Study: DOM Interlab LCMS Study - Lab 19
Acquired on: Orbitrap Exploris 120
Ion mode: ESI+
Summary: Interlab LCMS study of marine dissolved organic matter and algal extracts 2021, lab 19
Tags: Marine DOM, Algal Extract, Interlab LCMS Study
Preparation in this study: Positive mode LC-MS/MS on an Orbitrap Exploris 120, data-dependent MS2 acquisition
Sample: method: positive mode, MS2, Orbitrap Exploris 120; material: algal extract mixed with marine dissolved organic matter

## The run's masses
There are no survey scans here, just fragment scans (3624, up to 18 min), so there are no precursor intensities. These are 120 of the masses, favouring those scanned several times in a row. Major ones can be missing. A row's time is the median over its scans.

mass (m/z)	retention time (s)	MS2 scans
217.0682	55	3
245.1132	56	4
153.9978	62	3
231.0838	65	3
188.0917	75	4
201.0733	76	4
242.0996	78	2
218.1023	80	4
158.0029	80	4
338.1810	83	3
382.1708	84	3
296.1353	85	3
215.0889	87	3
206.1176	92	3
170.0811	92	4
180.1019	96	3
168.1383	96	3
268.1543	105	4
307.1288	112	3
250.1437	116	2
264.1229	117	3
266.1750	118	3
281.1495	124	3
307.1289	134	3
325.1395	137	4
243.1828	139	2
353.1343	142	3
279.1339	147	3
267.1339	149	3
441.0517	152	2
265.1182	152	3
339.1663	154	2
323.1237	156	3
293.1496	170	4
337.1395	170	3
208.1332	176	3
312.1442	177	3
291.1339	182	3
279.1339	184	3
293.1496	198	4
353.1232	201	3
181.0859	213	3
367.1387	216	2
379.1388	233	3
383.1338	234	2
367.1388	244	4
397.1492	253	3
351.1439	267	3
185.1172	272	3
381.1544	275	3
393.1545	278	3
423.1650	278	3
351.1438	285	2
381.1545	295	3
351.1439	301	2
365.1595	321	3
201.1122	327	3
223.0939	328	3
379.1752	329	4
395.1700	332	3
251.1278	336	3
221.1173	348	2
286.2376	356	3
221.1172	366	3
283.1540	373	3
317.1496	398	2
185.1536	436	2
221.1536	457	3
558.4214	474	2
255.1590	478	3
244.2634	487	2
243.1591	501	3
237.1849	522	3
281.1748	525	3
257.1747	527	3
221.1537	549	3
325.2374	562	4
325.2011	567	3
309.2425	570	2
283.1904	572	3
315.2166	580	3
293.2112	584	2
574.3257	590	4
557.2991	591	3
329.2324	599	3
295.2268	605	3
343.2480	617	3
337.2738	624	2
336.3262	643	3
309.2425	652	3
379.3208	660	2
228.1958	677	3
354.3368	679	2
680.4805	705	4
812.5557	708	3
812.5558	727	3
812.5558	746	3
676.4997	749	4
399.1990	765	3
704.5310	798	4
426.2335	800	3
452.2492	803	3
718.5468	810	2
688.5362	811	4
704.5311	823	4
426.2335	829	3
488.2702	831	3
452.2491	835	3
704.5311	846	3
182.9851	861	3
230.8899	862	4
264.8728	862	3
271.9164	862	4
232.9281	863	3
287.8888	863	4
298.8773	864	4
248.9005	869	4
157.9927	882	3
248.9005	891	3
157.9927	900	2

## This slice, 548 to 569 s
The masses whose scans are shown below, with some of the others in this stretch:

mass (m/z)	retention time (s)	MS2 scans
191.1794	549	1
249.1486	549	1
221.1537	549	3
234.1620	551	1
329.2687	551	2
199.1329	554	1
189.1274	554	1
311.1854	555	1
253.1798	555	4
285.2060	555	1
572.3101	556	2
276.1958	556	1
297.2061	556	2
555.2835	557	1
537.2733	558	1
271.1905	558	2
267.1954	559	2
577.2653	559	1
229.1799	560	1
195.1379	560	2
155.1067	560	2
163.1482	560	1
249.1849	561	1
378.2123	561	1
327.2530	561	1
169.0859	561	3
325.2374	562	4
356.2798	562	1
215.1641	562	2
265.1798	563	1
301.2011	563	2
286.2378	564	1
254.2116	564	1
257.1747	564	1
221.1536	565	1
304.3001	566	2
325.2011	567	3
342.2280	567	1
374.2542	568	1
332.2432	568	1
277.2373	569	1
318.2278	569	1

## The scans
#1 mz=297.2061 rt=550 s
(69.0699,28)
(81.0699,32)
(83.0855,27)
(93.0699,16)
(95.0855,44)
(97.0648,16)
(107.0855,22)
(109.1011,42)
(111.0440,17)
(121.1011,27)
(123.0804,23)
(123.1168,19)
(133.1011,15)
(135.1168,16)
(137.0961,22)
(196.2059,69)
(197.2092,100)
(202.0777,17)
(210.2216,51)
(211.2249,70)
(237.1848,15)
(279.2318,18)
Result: Tentative composition C17H29O4+. Confidence 0.60.
Peaks:
  237.1848: C15H25O2+ loss of C2H4O2
  135.1168: C10H15+
  133.1011: C10H13+
  111.0440: C6H7O2+
  109.1011: C8H13+
  107.0855: C8H11+
  97.0648: C6H9O+
  95.0855: C7H11+
  93.0699: C7H9+
  83.0855: C6H11+
  81.0699: C6H9+
  69.0699: C5H9+
Possible structures for C17H28O4 [M+H]+ (probability):
  10-Deoxymethynolide, CCC1OC(=O)C(C)C(O)C(C)CC(C)C(=O)C=CC1C 0.31
  COC(=O)OCC(C)=CCCC(C)=CCC(C)(C)C(C)=O 0.05
  none of these 0.64

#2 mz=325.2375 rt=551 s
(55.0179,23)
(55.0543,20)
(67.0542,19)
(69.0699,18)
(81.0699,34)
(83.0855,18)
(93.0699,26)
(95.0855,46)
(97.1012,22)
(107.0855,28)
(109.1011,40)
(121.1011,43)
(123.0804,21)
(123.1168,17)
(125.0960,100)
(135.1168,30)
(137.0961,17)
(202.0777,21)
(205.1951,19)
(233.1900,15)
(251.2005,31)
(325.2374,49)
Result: The ion is C19H33O4+. Confidence 0.99.
Peaks:
  325.2374: C19H33O4+ (precursor)
  251.2005: C16H27O2+ loss of C3H6O2
  233.1900: C16H25O+ loss of C3H8O3
  205.1951: C15H25+
  135.1168: C10H15+
  125.0960: C8H13O+
  109.1011: C8H13+
  107.0855: C8H11+
  97.1012: C7H13+
  95.0855: C7H11+
  93.0699: C7H9+
  83.0855: C6H11+
  81.0699: C6H9+
  69.0699: C5H9+
  67.0542: C5H7+
  55.0543: C4H7+
  55.0179: C3H3O+

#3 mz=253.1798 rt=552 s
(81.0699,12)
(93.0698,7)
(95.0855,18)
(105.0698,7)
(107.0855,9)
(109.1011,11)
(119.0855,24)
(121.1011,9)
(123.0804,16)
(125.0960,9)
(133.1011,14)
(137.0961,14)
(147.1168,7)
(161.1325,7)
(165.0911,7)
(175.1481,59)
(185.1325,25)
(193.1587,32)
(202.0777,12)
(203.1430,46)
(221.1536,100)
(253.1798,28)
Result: The ion is C15H25O3+. Confidence 1.00.
Peaks:
  253.1798: C15H25O3+ (precursor)
  221.1536: C14H21O2+ loss of CH4O
  203.1430: C14H19O+
  193.1587: C13H21O+ loss of C2H4O2
  185.1325: C14H17+
  175.1481: C13H19+ loss of C2H6O3
  165.0911: C10H13O2+ loss of C5H12O
  161.1325: C12H17+ loss of C3H8O3
  147.1168: C11H15+
  133.1011: C10H13+
  125.0960: C8H13O+
  119.0855: C9H11+
  109.1011: C8H13+
  107.0855: C8H11+
  105.0698: C8H9+
  95.0855: C7H11+
  93.0698: C7H9+
  81.0699: C6H9+

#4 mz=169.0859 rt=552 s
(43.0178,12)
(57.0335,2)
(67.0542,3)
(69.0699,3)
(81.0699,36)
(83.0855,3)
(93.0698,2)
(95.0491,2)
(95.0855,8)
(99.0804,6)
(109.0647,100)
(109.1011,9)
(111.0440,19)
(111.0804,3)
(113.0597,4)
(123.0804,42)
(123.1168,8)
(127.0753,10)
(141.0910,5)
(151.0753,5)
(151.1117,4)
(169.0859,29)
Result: The ion is C9H13O3+. Confidence 1.00.
Peaks:
  169.0859: C9H13O3+ (precursor)
  151.0753: C9H11O2+ loss of H2O
  141.0910: C8H13O2+ loss of CO
  127.0753: C7H11O2+ loss of C2H2O
  113.0597: C6H9O2+ loss of C3H4O
  111.0440: C6H7O2+ loss of C3H6O
  109.0647: C7H9O+ loss of C2H4O2
  99.0804: C6H11O+ loss of C3H2O2
  95.0855: C7H11+ loss of C2H2O3
  81.0699: C6H9+ loss of C3H4O3
  43.0178: C2H3O+

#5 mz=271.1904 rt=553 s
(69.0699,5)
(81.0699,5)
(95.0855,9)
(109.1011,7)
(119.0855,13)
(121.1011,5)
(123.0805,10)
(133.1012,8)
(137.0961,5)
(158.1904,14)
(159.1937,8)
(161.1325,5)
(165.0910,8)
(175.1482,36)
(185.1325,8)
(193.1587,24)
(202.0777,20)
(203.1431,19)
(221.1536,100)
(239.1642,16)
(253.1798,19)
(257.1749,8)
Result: Tentatively the lipid FA 14:2;O2 methyl ester (C15H26O4, [M+H]+). Confidence 0.52.
Peaks:
  257.1749: C14H25O4+ loss of CH2
  253.1798: C15H25O3+ loss of H2O
  239.1642: C14H23O3+ loss of CH4O
  221.1536: C14H21O2+
  203.1431: C14H19O+
  193.1587: C13H21O+ loss of C2H6O3
  185.1325: C14H17+
  175.1482: C13H19+
  161.1325: C12H17+
  133.1012: C10H13+
  119.0855: C9H11+
  109.1011: C8H13+
  95.0855: C7H11+
  81.0699: C6H9+
  69.0699: C5H9+

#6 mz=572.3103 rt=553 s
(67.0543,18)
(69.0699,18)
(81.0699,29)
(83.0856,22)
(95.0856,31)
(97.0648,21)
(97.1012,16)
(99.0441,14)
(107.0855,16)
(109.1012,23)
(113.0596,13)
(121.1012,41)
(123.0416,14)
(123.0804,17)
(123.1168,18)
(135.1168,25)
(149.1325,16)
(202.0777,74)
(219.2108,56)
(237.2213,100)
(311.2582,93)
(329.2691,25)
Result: Likely the lipid SQMG 16:1 (C25H46O11S, [M+NH4]+). Confidence 0.75.
Peaks:
  329.2691: C19H37O4+
  311.2582: C19H35O3+
  237.2213: C16H29O+
  219.2108: C16H27+
  149.1325: C11H17+
  135.1168: C10H15+
  113.0596: C6H9O2+
  109.1012: C8H13+
  107.0855: C8H11+
  99.0441: C5H7O2+
  97.1012: C7H13+
  97.0648: C6H9O+
  95.0856: C7H11+
  83.0856: C6H11+
  81.0699: C6H9+
  69.0699: C5H9+
  67.0543: C5H7+

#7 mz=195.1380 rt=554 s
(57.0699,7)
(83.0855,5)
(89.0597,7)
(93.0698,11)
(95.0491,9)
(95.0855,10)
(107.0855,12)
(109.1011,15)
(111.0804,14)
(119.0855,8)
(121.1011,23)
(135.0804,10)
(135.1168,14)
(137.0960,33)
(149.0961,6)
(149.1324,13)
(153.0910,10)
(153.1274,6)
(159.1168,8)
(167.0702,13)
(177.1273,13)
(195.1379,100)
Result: The ion is C12H19O2+. Confidence 1.00.
Peaks:
  195.1379: C12H19O2+ (precursor)
  177.1273: C12H17O+ loss of H2O
  159.1168: C12H15+ loss of 2 H2O
  153.1274: C10H17O+ loss of C2H2O
  153.0910: C9H13O2+ loss of C3H6
  149.1324: C11H17+ loss of CH2O2
  149.0961: C10H13O+ loss of C2H6O
  135.1168: C10H15+ loss of C2H4O2
  135.0804: C9H11O+ loss of C3H8O
  119.0855: C9H11+ loss of C3H8O2
  111.0804: C7H11O+ loss of C5H8O
  109.1011: C8H13+ loss of C4H6O2
  107.0855: C8H11+ loss of C4H8O2
  95.0855: C7H11+
  95.0491: C6H7O+
  93.0698: C7H9+
  83.0855: C6H11+
  57.0699: C4H9+

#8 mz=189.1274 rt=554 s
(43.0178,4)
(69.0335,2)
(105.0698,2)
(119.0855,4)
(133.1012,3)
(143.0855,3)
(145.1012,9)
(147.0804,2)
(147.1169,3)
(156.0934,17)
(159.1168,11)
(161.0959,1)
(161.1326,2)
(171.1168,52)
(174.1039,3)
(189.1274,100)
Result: The ion is C13H17O+. Confidence 1.00.
Peaks:
  189.1274: C13H17O+ (precursor)
  171.1168: C13H15+ loss of H2O
  159.1168: C12H15+ loss of CH2O
  156.0934: C12H12+•
  147.1169: C11H15+ loss of C2H2O
  145.1012: C11H13+ loss of C2H4O
  143.0855: C11H11+ loss of C2H6O
  133.1012: C10H13+ loss of C3H4O
  119.0855: C9H11+ loss of C4H6O
  69.0335: C4H5O+
  43.0178: C2H3O+

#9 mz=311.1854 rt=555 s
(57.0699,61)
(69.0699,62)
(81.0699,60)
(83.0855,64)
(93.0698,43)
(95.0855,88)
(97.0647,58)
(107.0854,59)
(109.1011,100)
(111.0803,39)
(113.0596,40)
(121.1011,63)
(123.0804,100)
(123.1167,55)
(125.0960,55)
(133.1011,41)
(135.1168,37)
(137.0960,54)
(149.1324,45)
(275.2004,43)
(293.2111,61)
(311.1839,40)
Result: Tentative composition C17H27O5+. A better scan would help confirm this. Confidence 0.90.
Peaks:
  311.1839: C17H27O5+ (precursor)
  149.1324: C11H17+
  135.1168: C10H15+
  133.1011: C10H13+
  125.0960: C8H13O+
  113.0596: C6H9O2+
  111.0803: C7H11O+
  109.1011: C8H13+
  107.0854: C8H11+
  97.0647: C6H9O+
  95.0855: C7H11+
  93.0698: C7H9+
  83.0855: C6H11+
  81.0699: C6H9+
  69.0699: C5H9+
  57.0699: C4H9+

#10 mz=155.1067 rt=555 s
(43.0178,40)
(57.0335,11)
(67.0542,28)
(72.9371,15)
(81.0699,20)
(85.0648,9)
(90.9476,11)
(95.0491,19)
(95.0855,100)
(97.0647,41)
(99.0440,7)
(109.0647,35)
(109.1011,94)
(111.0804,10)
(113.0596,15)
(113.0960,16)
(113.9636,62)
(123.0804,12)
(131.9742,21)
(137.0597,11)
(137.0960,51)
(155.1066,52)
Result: Ion C9H15O2+, likely [M+H]+ of C9H14O2; structure open. Confidence 0.85.
Peaks:
  155.1066: C9H15O2+ (precursor)
  113.0960: C7H13O+ loss of C2H2O
  113.0596: C6H9O2+ loss of C3H6
  111.0804: C7H11O+ loss of C2H4O
  109.1011: C8H13+ loss of CH2O2
  109.0647: C7H9O+ loss of C2H6O
  99.0440: C5H7O2+ loss of C4H8
  97.0647: C6H9O+ loss of C3H6O
  95.0855: C7H11+ loss of C2H4O2
  95.0491: C6H7O+ loss of C3H8O
  85.0648: C5H9O+ loss of C4H6O
  81.0699: C6H9+ loss of C3H6O2
  67.0542: C5H7+ loss of C4H8O2
  57.0335: C3H5O+ loss of C6H10O
  43.0178: C2H3O+

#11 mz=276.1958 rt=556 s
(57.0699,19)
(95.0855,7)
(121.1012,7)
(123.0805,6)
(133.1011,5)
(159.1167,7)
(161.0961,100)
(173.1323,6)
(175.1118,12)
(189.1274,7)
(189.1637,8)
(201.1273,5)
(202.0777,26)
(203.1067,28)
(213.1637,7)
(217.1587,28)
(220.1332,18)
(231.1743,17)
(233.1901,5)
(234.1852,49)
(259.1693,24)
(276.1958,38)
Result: Ion C17H26NO2+, likely [M+H]+ of C17H25NO2; structure open. Confidence 0.74.
Peaks:
  276.1958: C17H26NO2+ (precursor)
  259.1693: C17H23O2+ loss of NH3
  234.1852: C15H24NO+ loss of C2H2O
  233.1901: C16H25O+ loss of HNCO
  231.1743: C16H23O+ loss of CH3NO
  220.1332: C13H18NO2+ loss of C4H8
  217.1587: C15H21O+ loss of C2H5NO
  213.1637: C16H21+ loss of CH5NO2
  203.1067: C13H15O2+ loss of C4H11N
  201.1273: C14H17O+ loss of C3H9NO
  189.1637: C14H21+ loss of C3H5NO2
  189.1274: C13H17O+ loss of C4H9NO
  175.1118: C12H15O+
  173.1323: C13H17+
  161.0961: C11H13O+
  159.1167: C12H15+
  133.1011: C10H13+
  95.0855: C7H11+
  57.0699: C4H9+

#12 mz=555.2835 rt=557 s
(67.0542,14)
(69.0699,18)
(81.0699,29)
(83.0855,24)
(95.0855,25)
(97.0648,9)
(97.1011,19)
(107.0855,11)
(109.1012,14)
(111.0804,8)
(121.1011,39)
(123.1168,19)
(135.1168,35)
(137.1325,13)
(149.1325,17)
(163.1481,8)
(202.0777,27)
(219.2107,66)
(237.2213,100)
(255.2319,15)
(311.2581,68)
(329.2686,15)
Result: Appears at about the same time as scan 6, and the two masses fit one molecule, C25H46O11S, as [M+NH4]+ there and [M+H]+ here. So this ion is probably C25H47O11S+.
Peaks:
  329.2686: C19H37O4+
  311.2581: C19H35O3+
  255.2319: C16H31O2+
  237.2213: C16H29O+
  219.2107: C16H27+
  163.1481: C12H19+
  149.1325: C11H17+
  137.1325: C10H17+
  135.1168: C10H15+
  111.0804: C7H11O+
  109.1012: C8H13+
  107.0855: C8H11+
  97.1011: C7H13+
  97.0648: C6H9O+
  95.0855: C7H11+
  83.0855: C6H11+
  81.0699: C6H9+
  69.0699: C5H9+
  67.0542: C5H7+

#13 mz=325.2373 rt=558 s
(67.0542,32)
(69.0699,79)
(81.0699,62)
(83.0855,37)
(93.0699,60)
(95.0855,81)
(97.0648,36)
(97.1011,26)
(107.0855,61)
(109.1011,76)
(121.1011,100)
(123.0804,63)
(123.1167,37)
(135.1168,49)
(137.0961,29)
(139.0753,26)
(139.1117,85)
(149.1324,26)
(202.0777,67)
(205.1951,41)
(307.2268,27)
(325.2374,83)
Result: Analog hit: FA 18:1;O2 | [M+H-H2O]+ | delta +27.9949 | +CO. Ion formula C19H33O4+. The scaffold is a hypothesis.
Peaks:
  325.2374: C19H33O4+ (precursor)
  307.2268: C19H31O3+ loss of H2O
  149.1324: C11H17+
  139.1117: C9H15O+
  139.0753: C8H11O2+
  135.1168: C10H15+
  109.1011: C8H13+
  107.0855: C8H11+
  97.1011: C7H13+
  97.0648: C6H9O+
  95.0855: C7H11+
  93.0699: C7H9+
  83.0855: C6H11+
  81.0699: C6H9+
  69.0699: C5H9+
  67.0542: C5H7+

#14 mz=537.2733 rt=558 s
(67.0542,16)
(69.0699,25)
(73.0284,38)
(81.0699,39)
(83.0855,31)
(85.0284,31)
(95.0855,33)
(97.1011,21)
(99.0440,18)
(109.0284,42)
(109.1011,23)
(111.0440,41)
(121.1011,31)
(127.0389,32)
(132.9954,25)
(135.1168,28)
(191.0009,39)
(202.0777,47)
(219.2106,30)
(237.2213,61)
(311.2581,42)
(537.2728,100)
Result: Elutes with scan 6, and together they fit one molecule, C25H46O11S, as [M+NH4]+ there and [M+H-H2O]+ here. The ion is then C25H45O10S+.
Peaks:
  537.2728: C25H45O10S+ (precursor)
  311.2581: C19H35O3+
  237.2213: C16H29O+
  219.2106: C16H27+
  191.0009: C6H7O5S+
  135.1168: C10H15+
  132.9954: C4H5O3S+
  127.0389: C6H7O3+
  111.0440: C6H7O2+
  109.1011: C8H13+
  109.0284: C6H5O2+
  99.0440: C5H7O2+
  97.1011: C7H13+
  95.0855: C7H11+
  85.0284: C4H5O2+
  83.0855: C6H11+
  81.0699: C6H9+
  73.0284: C3H5O2+
  69.0699: C5H9+
  67.0542: C5H7+

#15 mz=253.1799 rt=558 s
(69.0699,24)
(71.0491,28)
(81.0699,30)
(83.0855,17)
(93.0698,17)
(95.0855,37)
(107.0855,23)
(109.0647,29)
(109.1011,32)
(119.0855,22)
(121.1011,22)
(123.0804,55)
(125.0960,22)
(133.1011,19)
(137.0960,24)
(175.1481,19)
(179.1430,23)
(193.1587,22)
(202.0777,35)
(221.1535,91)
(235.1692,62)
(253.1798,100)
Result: The ion is C15H25O3+. Confidence 1.00.
Peaks:
  253.1798: C15H25O3+ (precursor)
  235.1692: C15H23O2+ loss of H2O
  221.1535: C14H21O2+ loss of CH4O
  193.1587: C13H21O+ loss of C2H4O2
  179.1430: C12H19O+ loss of C3H6O2
  175.1481: C13H19+ loss of C2H6O3
  133.1011: C10H13+
  125.0960: C8H13O+
  119.0855: C9H11+
  109.1011: C8H13+
  109.0647: C7H9O+
  107.0855: C8H11+
  95.0855: C7H11+
  93.0698: C7H9+
  83.0855: C6H11+
  81.0699: C6H9+
  71.0491: C4H7O+
  69.0699: C5H9+

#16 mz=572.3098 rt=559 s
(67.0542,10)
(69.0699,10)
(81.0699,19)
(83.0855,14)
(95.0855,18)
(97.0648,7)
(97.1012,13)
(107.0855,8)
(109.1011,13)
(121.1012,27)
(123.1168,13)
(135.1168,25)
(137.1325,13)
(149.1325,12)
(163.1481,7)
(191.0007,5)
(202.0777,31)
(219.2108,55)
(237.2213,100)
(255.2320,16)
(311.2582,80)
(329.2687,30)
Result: Likely the lipid SQMG 16:1 (C25H46O11S, [M+NH4]+). Confidence 0.78.
Peaks:
  329.2687: C19H37O4+
  311.2582: C19H35O3+
  255.2320: C16H31O2+
  237.2213: C16H29O+
  219.2108: C16H27+
  191.0007: C6H7O5S+
  163.1481: C12H19+
  149.1325: C11H17+
  137.1325: C10H17+
  135.1168: C10H15+
  109.1011: C8H13+
  107.0855: C8H11+
  97.1012: C7H13+
  97.0648: C6H9O+
  95.0855: C7H11+
  83.0855: C6H11+
  81.0699: C6H9+
  69.0699: C5H9+
  67.0542: C5H7+

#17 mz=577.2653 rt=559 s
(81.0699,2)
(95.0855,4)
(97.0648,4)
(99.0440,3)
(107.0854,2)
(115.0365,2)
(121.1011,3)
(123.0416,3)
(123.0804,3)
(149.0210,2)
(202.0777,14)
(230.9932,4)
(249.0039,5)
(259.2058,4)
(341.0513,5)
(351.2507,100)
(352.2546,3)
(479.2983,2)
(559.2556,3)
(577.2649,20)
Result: Comes out with scan 6, and the two masses fit one molecule, C25H46O11S, as [M+NH4]+ there and [M+Na]+ here. The ion is then C25H46NaO11S+.
Peaks:
  577.2649: C25H46NaO11S+ (precursor)
  351.2507: C19H36NaO4+
  341.0513: C9H18NaO10S+
  259.2058: C18H27O+
  95.0855: C7H11+

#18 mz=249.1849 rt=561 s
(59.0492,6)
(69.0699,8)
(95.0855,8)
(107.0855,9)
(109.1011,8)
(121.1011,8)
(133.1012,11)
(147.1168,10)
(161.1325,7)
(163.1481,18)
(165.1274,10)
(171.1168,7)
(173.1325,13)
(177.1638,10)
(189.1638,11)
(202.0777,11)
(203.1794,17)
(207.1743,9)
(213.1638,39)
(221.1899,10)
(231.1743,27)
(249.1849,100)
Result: The ion is C16H25O2+. Confidence 1.00.
Peaks:
  249.1849: C16H25O2+ (precursor)
  231.1743: C16H23O+ loss of H2O
  221.1899: C15H25O+ loss of CO
  213.1638: C16H21+ loss of 2 H2O
  207.1743: C14H23O+ loss of C2H2O
  203.1794: C15H23+ loss of CH2O2
  189.1638: C14H21+ loss of C2H4O2
  177.1638: C13H21+ loss of C3H4O2
  173.1325: C13H17+ loss of C3H8O2
  171.1168: C13H15+
  165.1274: C11H17O+ loss of C5H8O
  163.1481: C12H19+ loss of C4H6O2
  161.1325: C12H17+ loss of C4H8O2
  147.1168: C11H15+
  133.1012: C10H13+
  109.1011: C8H13+
  107.0855: C8H11+
  95.0855: C7H11+
  69.0699: C5H9+
  59.0492: C3H7O+

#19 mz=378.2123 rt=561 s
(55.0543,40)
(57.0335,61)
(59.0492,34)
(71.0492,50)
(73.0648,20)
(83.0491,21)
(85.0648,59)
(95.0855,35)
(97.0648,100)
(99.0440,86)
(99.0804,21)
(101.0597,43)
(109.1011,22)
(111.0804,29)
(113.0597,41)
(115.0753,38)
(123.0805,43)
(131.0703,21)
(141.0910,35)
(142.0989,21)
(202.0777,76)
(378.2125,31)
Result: Ion C17H32NO8+, likely [M+NH4]+ of C17H28O8; structure open. Confidence 0.86.
Peaks:
  378.2125: C17H32NO8+ (precursor)
  141.0910: C8H13O2+
  131.0703: C6H11O3+
  115.0753: C6H11O2+
  113.0597: C6H9O2+
  111.0804: C7H11O+
  109.1011: C8H13+
  101.0597: C5H9O2+
  99.0804: C6H11O+
  99.0440: C5H7O2+
  97.0648: C6H9O+
  95.0855: C7H11+
  85.0648: C5H9O+
  83.0491: C5H7O+
  73.0648: C4H9O+
  71.0492: C4H7O+
  59.0492: C3H7O+
  57.0335: C3H5O+
  55.0543: C4H7+
Possible structures for C17H28O8 [M+NH4]+ (probability):
  C(OCC(COCC1CO1)(COCC1CO1)COCC1CO1)C1CO1 0.12
  none of these 0.88

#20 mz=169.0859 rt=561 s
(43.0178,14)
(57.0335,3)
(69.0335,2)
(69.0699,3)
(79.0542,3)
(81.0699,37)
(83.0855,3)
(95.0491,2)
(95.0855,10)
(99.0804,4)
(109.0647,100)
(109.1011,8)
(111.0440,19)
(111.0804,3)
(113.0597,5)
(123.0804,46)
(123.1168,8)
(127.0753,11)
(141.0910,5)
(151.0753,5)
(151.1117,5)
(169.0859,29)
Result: The ion is C9H13O3+. Confidence 1.00.
Peaks:
  169.0859: C9H13O3+ (precursor)
  151.0753: C9H11O2+ loss of H2O
  141.0910: C8H13O2+ loss of CO
  127.0753: C7H11O2+ loss of C2H2O
  113.0597: C6H9O2+ loss of C3H4O
  111.0440: C6H7O2+ loss of C3H6O
  109.0647: C7H9O+ loss of C2H4O2
  99.0804: C6H11O+ loss of C3H2O2
  95.0855: C7H11+ loss of C2H2O3
  81.0699: C6H9+ loss of C3H4O3
  43.0178: C2H3O+

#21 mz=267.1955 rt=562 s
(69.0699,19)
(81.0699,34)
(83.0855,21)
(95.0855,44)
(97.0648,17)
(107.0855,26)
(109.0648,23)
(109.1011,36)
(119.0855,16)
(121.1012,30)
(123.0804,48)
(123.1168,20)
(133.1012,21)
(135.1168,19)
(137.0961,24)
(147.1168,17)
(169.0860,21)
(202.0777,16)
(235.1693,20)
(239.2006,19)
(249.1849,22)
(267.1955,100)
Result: The ion is C16H27O3+. Confidence 0.99.
Peaks:
  267.1955: C16H27O3+ (precursor)
  249.1849: C16H25O2+ loss of H2O
  239.2006: C15H27O2+ loss of CO
  235.1693: C15H23O2+ loss of CH4O
  169.0860: C9H13O3+ loss of C7H14
  147.1168: C11H15+
  135.1168: C10H15+
  133.1012: C10H13+
  119.0855: C9H11+
  109.1011: C8H13+
  109.0648: C7H9O+
  107.0855: C8H11+
  97.0648: C6H9O+
  95.0855: C7H11+
  83.0855: C6H11+
  81.0699: C6H9+
  69.0699: C5H9+

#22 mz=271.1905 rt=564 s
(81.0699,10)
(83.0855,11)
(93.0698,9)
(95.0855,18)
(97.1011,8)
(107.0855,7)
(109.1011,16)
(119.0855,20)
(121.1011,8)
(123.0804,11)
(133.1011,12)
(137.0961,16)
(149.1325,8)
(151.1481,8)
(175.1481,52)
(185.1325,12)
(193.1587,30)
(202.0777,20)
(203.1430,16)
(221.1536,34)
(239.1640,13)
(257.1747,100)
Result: Tentatively the lipid FA 14:2;O2 methyl ester (C15H26O4, [M+H]+). Confidence 0.55.
Peaks:
  257.1747: C14H25O4+ loss of CH2
  239.1640: C14H23O3+ loss of CH4O
  221.1536: C14H21O2+
  203.1430: C14H19O+
  193.1587: C13H21O+ loss of C2H6O3
  185.1325: C14H17+
  175.1481: C13H19+
  151.1481: C11H19+
  149.1325: C11H17+
  133.1011: C10H13+
  119.0855: C9H11+
  109.1011: C8H13+
  107.0855: C8H11+
  97.1011: C7H13+
  95.0855: C7H11+
  93.0698: C7H9+
  83.0855: C6H11+
  81.0699: C6H9+

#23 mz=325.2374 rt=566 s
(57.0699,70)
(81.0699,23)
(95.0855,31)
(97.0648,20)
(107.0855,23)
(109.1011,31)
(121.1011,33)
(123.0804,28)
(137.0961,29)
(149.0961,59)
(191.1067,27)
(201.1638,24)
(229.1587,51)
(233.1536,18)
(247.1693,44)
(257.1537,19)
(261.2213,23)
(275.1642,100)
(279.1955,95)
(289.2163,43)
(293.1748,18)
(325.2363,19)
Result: Ion C19H33O4+, likely [M+H]+ of C19H32O4; structure open. Confidence 0.73.
Peaks:
  325.2363: C19H33O4+ (precursor)
  289.2163: C19H29O2+ loss of 2 H2O
  279.1955: C17H27O3+ loss of C2H6O
  261.2213: C18H29O+ loss of CH2O2 + H2O
  247.1693: C16H23O2+
  229.1587: C16H21O+
  149.0961: C10H13O+
  109.1011: C8H13+
  107.0855: C8H11+
  97.0648: C6H9O+
  95.0855: C7H11+
  81.0699: C6H9+
  57.0699: C4H9+

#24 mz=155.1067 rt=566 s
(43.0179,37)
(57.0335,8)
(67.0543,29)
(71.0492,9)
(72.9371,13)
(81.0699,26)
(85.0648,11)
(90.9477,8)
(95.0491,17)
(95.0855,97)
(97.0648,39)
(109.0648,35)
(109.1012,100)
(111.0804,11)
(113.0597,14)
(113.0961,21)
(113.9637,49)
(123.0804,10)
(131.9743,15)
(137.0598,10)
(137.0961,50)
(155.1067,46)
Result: Ion C9H15O2+, likely [M+H]+ of C9H14O2; structure open. Confidence 0.84.
Peaks:
  155.1067: C9H15O2+ (precursor)
  113.0961: C7H13O+ loss of C2H2O
  113.0597: C6H9O2+ loss of C3H6
  111.0804: C7H11O+ loss of C2H4O
  109.1012: C8H13+ loss of CH2O2
  109.0648: C7H9O+ loss of C2H6O
  97.0648: C6H9O+ loss of C3H6O
  95.0855: C7H11+ loss of C2H4O2
  95.0491: C6H7O+ loss of C3H8O
  85.0648: C5H9O+ loss of C4H6O
  81.0699: C6H9+ loss of C3H6O2
  71.0492: C4H7O+ loss of C5H8O
  67.0543: C5H7+ loss of C4H8O2
  57.0335: C3H5O+ loss of C6H10O
  43.0179: C2H3O+

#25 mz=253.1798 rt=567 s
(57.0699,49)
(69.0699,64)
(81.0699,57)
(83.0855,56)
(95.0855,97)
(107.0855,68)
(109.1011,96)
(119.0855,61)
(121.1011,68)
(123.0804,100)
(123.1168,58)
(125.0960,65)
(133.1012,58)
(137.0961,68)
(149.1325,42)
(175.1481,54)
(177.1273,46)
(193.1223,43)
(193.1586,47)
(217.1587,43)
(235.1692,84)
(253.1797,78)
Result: The ion is C15H25O3+. Confidence 1.00.
Peaks:
  253.1797: C15H25O3+ (precursor)
  235.1692: C15H23O2+ loss of H2O
  217.1587: C15H21O+ loss of 2 H2O
  193.1586: C13H21O+ loss of C2H4O2
  193.1223: C12H17O2+ loss of C3H8O
  177.1273: C12H17O+ loss of C3H8O2
  175.1481: C13H19+ loss of C2H6O3
  149.1325: C11H17+
  133.1012: C10H13+
  125.0960: C8H13O+
  119.0855: C9H11+
  109.1011: C8H13+
  107.0855: C8H11+
  95.0855: C7H11+
  83.0855: C6H11+
  81.0699: C6H9+
  69.0699: C5H9+
  57.0699: C4H9+

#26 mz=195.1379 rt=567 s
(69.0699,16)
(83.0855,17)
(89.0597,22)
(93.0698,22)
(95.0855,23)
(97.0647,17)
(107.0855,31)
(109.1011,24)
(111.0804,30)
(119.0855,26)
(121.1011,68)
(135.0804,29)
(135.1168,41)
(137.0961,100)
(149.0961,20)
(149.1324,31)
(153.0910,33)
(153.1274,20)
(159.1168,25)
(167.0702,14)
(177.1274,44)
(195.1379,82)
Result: The ion is C12H19O2+. Confidence 1.00.
Peaks:
  195.1379: C12H19O2+ (precursor)
  177.1274: C12H17O+ loss of H2O
  159.1168: C12H15+ loss of 2 H2O
  153.1274: C10H17O+ loss of C2H2O
  153.0910: C9H13O2+ loss of C3H6
  149.1324: C11H17+ loss of CH2O2
  149.0961: C10H13O+ loss of C2H6O
  135.1168: C10H15+ loss of C2H4O2
  135.0804: C9H11O+ loss of C3H8O
  119.0855: C9H11+ loss of C3H8O2
  111.0804: C7H11O+ loss of C5H8O
  109.1011: C8H13+ loss of C4H6O2
  107.0855: C8H11+ loss of C4H8O2
  97.0647: C6H9O+ loss of C6H10O
  95.0855: C7H11+
  93.0698: C7H9+
  83.0855: C6H11+
  69.0699: C5H9+

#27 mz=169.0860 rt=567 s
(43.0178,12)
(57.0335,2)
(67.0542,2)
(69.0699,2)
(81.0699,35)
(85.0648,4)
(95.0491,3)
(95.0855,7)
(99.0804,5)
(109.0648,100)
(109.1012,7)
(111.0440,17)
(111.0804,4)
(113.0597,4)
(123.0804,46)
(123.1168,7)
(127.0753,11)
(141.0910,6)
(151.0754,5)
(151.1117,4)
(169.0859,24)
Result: The ion is C9H13O3+. Confidence 1.00.
Peaks:
  169.0859: C9H13O3+ (precursor)
  151.0754: C9H11O2+ loss of H2O
  141.0910: C8H13O2+ loss of CO
  127.0753: C7H11O2+ loss of C2H2O
  113.0597: C6H9O2+ loss of C3H4O
  111.0440: C6H7O2+ loss of C3H6O
  109.0648: C7H9O+ loss of C2H4O2
  99.0804: C6H11O+ loss of C3H2O2
  95.0855: C7H11+ loss of C2H2O3
  81.0699: C6H9+ loss of C3H4O3
  43.0178: C2H3O+

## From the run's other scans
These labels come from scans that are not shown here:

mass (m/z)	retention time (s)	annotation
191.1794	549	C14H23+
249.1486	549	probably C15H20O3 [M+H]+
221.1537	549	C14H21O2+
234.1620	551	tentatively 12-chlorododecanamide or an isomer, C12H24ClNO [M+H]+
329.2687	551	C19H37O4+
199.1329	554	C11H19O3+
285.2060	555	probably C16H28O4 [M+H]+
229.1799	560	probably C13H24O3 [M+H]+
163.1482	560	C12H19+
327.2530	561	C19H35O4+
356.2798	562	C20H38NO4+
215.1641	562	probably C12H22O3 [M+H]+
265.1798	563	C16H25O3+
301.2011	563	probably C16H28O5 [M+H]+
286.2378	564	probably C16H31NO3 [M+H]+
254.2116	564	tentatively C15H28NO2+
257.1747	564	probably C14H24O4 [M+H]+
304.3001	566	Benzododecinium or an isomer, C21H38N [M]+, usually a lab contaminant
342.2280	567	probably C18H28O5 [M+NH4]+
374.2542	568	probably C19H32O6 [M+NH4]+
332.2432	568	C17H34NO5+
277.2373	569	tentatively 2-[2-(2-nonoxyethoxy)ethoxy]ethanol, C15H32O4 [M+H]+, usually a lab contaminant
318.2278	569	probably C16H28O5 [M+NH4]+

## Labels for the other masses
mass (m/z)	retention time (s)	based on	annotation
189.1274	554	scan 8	C13H17O+
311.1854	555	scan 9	tentatively C17H27O5+
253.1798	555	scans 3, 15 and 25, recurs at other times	C15H25O3+ (perhaps background, or a peak's tail)
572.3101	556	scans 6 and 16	likely SQMG 16:1, C25H46O11S [M+NH4]+
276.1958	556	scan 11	probably C17H25NO2 [M+H]+
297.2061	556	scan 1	tentatively C17H29O4+
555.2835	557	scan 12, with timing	probably [M+H]+ of the molecule that gives 572.3101 (likely SQMG 16:1)
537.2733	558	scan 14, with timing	probably [M+H-H2O]+ of the molecule that gives 572.3101 (likely SQMG 16:1)
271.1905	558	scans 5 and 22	tentatively FA 14:2;O2 methyl ester, C15H26O4 [M+H]+
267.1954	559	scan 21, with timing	probably [M+H-H2O]+ of the molecule that gives 285.2060 (C16H28O4)
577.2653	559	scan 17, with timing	probably [M+Na]+ of the molecule that gives 572.3101 (likely SQMG 16:1)
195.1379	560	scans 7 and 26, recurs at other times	C12H19O2+ (perhaps background, or a peak's tail)
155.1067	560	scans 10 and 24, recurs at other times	probably C9H14O2 [M+H]+ (perhaps background, or a peak's tail)
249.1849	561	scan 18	C16H25O2+
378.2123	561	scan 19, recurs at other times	probably C17H28O8 [M+NH4]+ (perhaps background, or a peak's tail)
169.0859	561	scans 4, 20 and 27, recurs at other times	C9H13O3+ (perhaps background, or a peak's tail)
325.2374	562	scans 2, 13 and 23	probably C19H32O4 [M+H]+
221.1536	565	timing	probably [M+H-2H2O]+ of the molecule that gives 257.1747 (C14H24O4)
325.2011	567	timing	probably [M+H]+ of the molecule that gives 342.2280 (C18H28O5)

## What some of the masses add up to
- At 555 s, 2 masses probably come from one molecule, C16H28O4: 285.2060 [M+H]+ and 267.1954 [M+H-H2O]+.
- At 556 s, 4 masses probably come from one molecule, likely SQMG 16:1 (C25H46O11S): 572.3101 [M+NH4]+, 555.2835 [M+H]+, 577.2653 [M+Na]+ and 537.2733 [M+H-H2O]+.
- At 564 s, 2 masses probably come from one molecule, C14H24O4: 257.1747 [M+H]+ and 221.1536 [M+H-2H2O]+.
- At 567 s, 2 masses probably come from one molecule, C18H28O5: 342.2280 [M+NH4]+ and 325.2011 [M+H]+.